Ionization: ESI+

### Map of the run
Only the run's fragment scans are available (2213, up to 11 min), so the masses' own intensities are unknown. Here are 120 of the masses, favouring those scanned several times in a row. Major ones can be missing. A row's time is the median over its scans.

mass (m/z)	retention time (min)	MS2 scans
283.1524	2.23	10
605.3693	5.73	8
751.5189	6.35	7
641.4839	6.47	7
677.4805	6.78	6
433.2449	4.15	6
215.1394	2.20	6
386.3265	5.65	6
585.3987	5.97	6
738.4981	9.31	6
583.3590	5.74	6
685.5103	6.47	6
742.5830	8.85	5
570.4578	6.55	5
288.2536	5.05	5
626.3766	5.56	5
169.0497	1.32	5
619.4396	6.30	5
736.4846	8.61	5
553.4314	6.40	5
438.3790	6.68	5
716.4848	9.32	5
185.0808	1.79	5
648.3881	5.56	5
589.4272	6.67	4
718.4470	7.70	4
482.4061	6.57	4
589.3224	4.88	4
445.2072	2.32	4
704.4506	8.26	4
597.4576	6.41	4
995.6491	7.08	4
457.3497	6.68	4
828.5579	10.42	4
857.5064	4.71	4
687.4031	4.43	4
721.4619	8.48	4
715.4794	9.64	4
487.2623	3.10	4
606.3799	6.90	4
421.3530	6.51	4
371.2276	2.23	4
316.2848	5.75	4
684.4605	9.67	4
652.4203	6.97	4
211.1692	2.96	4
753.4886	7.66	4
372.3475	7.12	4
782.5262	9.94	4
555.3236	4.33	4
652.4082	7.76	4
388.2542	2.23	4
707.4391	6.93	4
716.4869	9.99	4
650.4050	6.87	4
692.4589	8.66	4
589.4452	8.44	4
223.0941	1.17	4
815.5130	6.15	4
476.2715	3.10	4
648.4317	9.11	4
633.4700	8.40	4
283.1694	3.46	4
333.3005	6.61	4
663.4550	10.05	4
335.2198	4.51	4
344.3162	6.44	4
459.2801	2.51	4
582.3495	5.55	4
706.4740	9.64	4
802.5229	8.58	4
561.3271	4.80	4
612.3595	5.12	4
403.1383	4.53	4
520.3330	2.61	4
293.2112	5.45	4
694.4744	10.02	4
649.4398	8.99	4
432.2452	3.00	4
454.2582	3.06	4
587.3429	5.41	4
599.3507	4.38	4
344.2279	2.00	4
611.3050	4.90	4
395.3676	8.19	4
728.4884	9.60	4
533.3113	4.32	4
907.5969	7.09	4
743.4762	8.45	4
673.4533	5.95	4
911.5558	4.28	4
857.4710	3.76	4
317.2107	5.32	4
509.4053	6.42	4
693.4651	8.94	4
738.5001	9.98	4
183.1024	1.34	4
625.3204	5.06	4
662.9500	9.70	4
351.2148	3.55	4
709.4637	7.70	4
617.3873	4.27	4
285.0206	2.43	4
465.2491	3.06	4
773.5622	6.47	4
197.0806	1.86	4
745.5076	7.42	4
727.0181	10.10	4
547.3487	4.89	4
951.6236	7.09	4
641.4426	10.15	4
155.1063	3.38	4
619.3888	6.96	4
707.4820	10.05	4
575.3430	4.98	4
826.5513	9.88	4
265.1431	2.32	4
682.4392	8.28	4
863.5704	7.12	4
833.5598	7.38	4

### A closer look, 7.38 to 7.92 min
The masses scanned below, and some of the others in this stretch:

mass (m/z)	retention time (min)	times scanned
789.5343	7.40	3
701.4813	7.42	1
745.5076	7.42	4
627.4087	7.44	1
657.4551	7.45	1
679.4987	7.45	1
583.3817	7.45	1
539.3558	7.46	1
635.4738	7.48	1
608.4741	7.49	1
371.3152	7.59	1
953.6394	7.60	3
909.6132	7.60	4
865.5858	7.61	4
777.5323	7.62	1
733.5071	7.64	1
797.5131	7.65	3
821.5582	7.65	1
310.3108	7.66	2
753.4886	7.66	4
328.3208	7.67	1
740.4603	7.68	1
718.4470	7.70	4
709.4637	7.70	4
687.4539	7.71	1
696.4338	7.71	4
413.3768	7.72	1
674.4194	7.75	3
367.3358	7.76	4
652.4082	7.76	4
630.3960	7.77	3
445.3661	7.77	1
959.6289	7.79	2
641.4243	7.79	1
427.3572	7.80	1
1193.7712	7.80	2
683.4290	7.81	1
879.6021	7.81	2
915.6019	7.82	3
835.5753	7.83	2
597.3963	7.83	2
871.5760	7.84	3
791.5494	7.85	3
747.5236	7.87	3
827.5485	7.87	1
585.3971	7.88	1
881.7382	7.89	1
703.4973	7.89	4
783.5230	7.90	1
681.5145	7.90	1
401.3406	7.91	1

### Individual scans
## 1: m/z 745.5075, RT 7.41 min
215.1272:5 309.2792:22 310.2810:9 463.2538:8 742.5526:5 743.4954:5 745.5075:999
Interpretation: Best ion formula, uncertain: C38H74NaO12+.
Chance of each structure for C38H74O12 [M+Na]+:
  CCCCCCCCC=CCCCCCCCC(=O)OCCOCCOCCOCCOCCOCCOCCOCCOCCOCCO (in silico): 0.22
  other: 0.78

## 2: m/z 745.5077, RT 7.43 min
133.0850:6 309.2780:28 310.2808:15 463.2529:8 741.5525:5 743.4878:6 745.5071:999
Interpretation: Assigned product ions: 463.2529 C22H39O10+, 309.2780 C20H37O2+, 133.0850 C6H13O3+. Best ion formula, uncertain: C38H74NaO12+.
Chance of each structure for C38H74O12 [M+Na]+:
  CCCCCCCCC=CCCCCCCCC(=O)OCCOCCOCCOCCOCCOCCOCCOCCOCCOCCO (in silico): 0.22
  other: 0.78

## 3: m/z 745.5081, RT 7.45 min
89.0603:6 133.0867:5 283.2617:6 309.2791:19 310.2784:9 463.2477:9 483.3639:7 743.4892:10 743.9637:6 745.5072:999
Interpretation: Peaks explained: 483.3639 C26H52NaO6+, 309.2791 C20H37O2+, 283.2617 C18H35O2+, 89.0603 C4H9O2+. Best ion formula, uncertain: C38H74NaO12+.

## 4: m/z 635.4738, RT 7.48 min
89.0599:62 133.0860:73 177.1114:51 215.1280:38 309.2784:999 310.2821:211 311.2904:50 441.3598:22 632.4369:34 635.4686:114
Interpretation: [M+H]+ of C34H66O10; a weak lead is CCCCCCCCC=CCCCCCCCC(=O)OCCOCCOCCOCCOCCOCCOCCOCCO or something close to it. Likely class: Fatty Acyls.

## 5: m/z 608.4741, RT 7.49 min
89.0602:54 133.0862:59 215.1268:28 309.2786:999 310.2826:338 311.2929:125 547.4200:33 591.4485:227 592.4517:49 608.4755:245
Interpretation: C32H66NO9+; most likely C32H62O9 as [M+NH4]+. No structure assigned.
Chance of each structure for C32H62O9 [M+NH4]+:
  CCCCCCCCC=CCCCCCCCC(=O)OCCOCCOCCOCCOCCOCCOCCO (in silico): 0.17
  other: 0.83

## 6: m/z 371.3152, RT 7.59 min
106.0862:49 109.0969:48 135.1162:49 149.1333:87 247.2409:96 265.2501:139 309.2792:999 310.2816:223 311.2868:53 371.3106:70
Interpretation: Candidate ion formulas, none certain: C22H43O4+ 0.35. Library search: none.

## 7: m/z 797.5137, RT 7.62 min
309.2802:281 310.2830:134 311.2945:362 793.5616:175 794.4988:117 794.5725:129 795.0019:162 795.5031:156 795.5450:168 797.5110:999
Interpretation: No formula scored well. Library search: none.

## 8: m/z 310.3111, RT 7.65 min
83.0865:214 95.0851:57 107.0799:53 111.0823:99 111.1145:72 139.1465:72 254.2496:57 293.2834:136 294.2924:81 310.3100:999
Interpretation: Precursor loses NH3 to 293.2834. Assigned ions: 293.2834 C20H37O+, 95.0851 C7H11+. Best ion formula, uncertain: C20H40NO+.

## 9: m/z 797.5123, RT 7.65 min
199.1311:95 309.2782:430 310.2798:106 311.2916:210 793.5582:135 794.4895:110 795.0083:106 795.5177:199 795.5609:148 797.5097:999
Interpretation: No formula scored well. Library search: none.

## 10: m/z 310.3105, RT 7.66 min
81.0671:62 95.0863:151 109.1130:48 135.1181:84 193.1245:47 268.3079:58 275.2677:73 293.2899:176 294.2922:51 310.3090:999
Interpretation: Best ion formula, uncertain: C20H40NO+.

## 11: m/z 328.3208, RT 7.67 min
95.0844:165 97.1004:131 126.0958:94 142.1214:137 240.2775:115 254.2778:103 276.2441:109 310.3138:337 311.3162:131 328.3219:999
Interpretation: Ion formula C20H42NO2+; adduct and structure open.

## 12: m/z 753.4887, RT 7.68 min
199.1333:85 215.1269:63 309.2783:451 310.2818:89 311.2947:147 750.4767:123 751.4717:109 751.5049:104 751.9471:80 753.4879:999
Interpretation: No formula scored well. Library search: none.

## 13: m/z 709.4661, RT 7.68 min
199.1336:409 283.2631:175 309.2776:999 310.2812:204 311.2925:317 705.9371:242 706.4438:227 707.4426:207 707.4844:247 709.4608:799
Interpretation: No formula scored well. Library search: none.

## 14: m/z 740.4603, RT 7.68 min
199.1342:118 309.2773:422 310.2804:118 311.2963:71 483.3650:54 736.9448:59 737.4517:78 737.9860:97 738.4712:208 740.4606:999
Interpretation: No formula scored well. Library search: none.

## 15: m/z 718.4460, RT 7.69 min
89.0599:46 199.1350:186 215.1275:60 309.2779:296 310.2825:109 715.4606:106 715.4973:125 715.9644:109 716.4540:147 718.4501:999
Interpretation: By mass alone: 89.0599 C4H9O2+. Often a marker: 89.0599 (polyethylene glycol unit); isomers are possible. No formula scored well. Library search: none.

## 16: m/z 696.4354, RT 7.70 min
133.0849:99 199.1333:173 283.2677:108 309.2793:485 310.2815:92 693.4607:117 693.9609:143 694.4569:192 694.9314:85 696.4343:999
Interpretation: No formula scored well. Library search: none.

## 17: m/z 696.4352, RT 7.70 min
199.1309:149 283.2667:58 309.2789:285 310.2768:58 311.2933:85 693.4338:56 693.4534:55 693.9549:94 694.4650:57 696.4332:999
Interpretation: No formula scored well. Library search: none.

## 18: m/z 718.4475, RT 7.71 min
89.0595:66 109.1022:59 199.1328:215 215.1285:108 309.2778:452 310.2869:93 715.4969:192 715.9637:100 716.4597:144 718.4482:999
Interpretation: By mass alone: 89.0595 C4H9O2+. No formula scored well. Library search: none.

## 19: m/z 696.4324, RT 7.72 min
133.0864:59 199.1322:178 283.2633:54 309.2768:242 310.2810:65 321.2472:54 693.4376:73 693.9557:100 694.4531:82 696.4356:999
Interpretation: By mass alone: 133.0864 C6H13O3+. Often a marker: 133.0864 (polyethylene glycol unit); isomers are possible. No formula scored well. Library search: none.

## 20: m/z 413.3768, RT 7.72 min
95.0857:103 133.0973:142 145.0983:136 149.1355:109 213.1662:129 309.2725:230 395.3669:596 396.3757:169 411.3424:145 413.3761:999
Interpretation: Precursor loses H2O to 395.3669. Ion formula C29H49O+; adduct and structure open.

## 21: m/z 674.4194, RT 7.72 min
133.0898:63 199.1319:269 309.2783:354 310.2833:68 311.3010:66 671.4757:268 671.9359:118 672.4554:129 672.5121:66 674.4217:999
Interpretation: No formula scored well. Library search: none.

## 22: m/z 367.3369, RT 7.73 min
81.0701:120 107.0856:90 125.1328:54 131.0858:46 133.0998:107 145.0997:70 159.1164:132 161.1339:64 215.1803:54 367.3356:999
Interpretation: Best ion formula, uncertain: C27H43+.
Chance of each structure:
  cholest-5-ene-3beta,24-diol, CC(C)C(O)CCC(C)C1CCC2C3CC=C4CC(O)CCC4(C)C3CCC12C as [M+H-2H2O]+: 0.10
  CC(C)=CCCC(C)C1CCC2C3CC=C4C=CCCC4(C)C3CCC12C as [M+H]+: 0.06
  20S-Hydroxycholesterol, CC(C)CCCC(C)(O)C1CCC2C3CC=C4CC(O)CCC4(C)C3CCC21C as [M+H-2H2O]+: 0.05
  CC(C)CCCC(C)C1CCC2C3C=CC4=CC=CCC4(C)C3CCC12C as [M+H]+: 0.03
  other: 0.76

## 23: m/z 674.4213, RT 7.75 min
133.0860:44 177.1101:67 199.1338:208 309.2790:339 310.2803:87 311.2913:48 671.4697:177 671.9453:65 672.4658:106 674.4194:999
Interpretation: By mass alone: 133.0860 C6H13O3+. No formula scored well. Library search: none.

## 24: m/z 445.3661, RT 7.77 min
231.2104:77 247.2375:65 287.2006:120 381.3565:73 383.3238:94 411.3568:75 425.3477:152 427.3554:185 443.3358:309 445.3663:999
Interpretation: Precursor loses H2O to 427.3554. Best ion formula, uncertain: C29H49O3+. This scan alone may not settle the call.

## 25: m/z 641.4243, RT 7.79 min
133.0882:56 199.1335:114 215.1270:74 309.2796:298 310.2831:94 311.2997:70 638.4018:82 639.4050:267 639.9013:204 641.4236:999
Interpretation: No formula scored well. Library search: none.

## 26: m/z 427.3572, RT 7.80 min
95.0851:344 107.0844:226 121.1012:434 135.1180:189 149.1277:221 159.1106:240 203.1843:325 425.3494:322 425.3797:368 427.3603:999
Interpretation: By mass alone: 149.1277 C6H17N2O2+, 121.1012 C9H13+, 95.0851 C7H11+. No formula scored well. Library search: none.

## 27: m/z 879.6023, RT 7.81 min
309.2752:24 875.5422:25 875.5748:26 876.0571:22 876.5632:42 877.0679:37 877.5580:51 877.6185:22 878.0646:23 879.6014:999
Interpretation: Best ion formula, uncertain: C44H88NaO15+. This ion alone may not settle the call.

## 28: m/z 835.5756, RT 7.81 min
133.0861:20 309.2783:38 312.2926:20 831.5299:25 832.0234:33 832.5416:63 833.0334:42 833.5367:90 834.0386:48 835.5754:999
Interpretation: Best ion formula, uncertain: C42H84NaO14+. This ion alone may not settle the call.

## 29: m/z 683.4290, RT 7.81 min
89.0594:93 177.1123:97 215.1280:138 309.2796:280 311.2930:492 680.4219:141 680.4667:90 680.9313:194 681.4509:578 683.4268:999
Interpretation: By mass alone: 89.0594 C4H9O2+. Often a marker: 89.0594 (polyethylene glycol unit); isomers are possible. No formula scored well. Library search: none.

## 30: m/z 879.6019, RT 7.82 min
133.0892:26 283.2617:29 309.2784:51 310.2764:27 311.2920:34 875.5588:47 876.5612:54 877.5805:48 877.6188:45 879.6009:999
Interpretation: Best ion formula, uncertain: C44H88NaO15+. This ion alone may not settle the call.

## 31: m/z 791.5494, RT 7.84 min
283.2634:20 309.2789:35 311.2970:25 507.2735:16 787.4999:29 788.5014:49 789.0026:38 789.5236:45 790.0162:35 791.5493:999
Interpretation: Best ion formula, uncertain: C40H80NaO13+. This ion alone may not settle the call.

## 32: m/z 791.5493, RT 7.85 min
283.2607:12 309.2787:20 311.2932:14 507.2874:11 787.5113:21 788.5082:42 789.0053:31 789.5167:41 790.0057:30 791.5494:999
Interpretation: Ion formula C40H80NaO13+; adduct and structure open. This ion alone may not settle the call.

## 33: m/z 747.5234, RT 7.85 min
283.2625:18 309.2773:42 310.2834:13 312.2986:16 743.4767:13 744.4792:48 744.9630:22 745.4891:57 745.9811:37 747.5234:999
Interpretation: Best ion formula, uncertain: C38H76NaO12+. This scan alone may not settle the call.

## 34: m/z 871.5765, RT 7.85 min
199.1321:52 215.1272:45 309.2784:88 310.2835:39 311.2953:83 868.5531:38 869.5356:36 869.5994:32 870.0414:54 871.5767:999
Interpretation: No formula scored well. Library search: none.

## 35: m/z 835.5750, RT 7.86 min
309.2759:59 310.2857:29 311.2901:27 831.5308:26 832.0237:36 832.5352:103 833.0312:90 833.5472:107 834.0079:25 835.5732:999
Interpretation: Ion formula C42H84NaO14+; adduct and structure open. This ion alone may not settle the call.

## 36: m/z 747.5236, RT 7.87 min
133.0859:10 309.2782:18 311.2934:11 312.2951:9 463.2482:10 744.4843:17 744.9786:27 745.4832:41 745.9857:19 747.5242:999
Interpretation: Best ion formula, uncertain: C38H76NaO12+. This scan alone may not settle the call.

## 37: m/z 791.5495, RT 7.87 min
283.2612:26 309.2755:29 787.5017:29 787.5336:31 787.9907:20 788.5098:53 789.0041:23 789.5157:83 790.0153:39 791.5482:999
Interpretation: Ion formula C40H80NaO13+; adduct and structure open. This ion alone may not settle the call.

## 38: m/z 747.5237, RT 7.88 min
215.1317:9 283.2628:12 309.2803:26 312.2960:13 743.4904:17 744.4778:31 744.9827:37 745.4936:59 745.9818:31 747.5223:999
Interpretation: Best ion formula, uncertain: C38H76NaO12+. This scan alone may not settle the call.

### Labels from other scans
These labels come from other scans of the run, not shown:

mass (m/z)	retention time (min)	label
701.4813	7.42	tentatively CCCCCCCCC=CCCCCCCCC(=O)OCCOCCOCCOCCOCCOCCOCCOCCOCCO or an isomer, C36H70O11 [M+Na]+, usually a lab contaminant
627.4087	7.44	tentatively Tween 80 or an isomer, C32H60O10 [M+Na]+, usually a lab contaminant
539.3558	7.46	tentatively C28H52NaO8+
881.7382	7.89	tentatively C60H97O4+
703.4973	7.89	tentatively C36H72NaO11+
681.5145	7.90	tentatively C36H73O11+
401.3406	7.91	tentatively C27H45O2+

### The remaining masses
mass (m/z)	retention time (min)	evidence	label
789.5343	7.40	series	likely a PEG-type polymer or detergent, one of a series with steps of C2H4O
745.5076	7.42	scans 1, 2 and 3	tentatively C38H74NaO12+, in a PEG-type series, so probably a contaminant
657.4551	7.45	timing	probably [M+Na]+ of the molecule that gives 635.4738 (C34H66O10), usually a lab contaminant
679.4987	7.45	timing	probably [M+H]+ of the molecule that gives 701.4813 (C36H70O11), usually a lab contaminant
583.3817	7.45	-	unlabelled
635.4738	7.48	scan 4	tentatively CCCCCCCCC=CCCCCCCCC(=O)OCCOCCOCCOCCOCCOCCOCCOCCO or an isomer, C34H66O10 [M+H]+, usually a lab contaminant
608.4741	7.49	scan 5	probably C32H62O9 [M+NH4]+
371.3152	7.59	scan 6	unlabelled
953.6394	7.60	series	likely a PEG-type polymer or detergent, one of a series with steps of C2H4O
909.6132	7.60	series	likely a PEG-type polymer or detergent, one of a series with steps of C2H4O
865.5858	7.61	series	likely a PEG-type polymer or detergent, one of a series with steps of C2H4O
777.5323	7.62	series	likely a PEG-type polymer or detergent, one of a series with steps of C2H4O
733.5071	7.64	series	likely a PEG-type polymer or detergent, one of a series with steps of C2H4O
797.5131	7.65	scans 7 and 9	unlabelled
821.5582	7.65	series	likely a PEG-type polymer or detergent, one of a series with steps of C2H4O
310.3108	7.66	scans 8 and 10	tentatively C20H40NO+
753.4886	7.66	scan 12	unlabelled
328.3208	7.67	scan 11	probably C20H42NO2+
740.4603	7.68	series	likely a PEG-type polymer or detergent, one of a series with steps of C2H4O
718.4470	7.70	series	likely a PEG-type polymer or detergent, one of a series with steps of C2H4O
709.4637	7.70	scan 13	unlabelled
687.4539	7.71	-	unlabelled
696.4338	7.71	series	likely a PEG-type polymer or detergent, one of a series with steps of C2H4O
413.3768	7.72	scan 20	probably C29H49O+
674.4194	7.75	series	likely a PEG-type polymer or detergent, one of a series with steps of C2H4O
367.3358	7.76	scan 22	tentatively C27H43+
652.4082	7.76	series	likely a PEG-type polymer or detergent, one of a series with steps of C2H4O
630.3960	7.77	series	likely a PEG-type polymer or detergent, one of a series with steps of C2H4O
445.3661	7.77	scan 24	tentatively C29H49O3+
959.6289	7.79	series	likely a PEG-type polymer or detergent, one of a series with steps of C2H4O
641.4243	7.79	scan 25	unlabelled
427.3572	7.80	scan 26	unlabelled
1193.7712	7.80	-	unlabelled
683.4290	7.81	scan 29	unlabelled
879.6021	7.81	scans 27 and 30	tentatively C44H88NaO15+
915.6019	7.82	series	likely a PEG-type polymer or detergent, one of a series with steps of C2H4O
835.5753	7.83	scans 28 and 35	tentatively C42H84NaO14+
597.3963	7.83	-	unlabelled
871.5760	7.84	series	likely a PEG-type polymer or detergent, one of a series with steps of C2H4O
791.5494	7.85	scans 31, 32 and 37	tentatively C40H80NaO13+
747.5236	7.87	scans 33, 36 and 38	tentatively C38H76NaO12+
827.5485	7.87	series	likely a PEG-type polymer or detergent, one of a series with steps of C2H4O
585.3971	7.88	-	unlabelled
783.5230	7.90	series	likely a PEG-type polymer or detergent, one of a series with steps of C2H4O

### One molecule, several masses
- At 7.42 min, 2 masses probably come from one molecule, tentatively CCCCCCCCC=CCCCCCCCC(=O)OCCOCCOCCOCCOCCOCCOCCOCCOCCO or an isomer (C36H70O11), usually a lab contaminant: 701.4813 [M+Na]+ and 679.4987 [M+H]+.
- At 7.48 min, 2 masses probably come from one molecule, tentatively CCCCCCCCC=CCCCCCCCC(=O)OCCOCCOCCOCCOCCOCCOCCOCCO or an isomer (C34H66O10), usually a lab contaminant: 635.4738 [M+H]+ and 657.4551 [M+Na]+.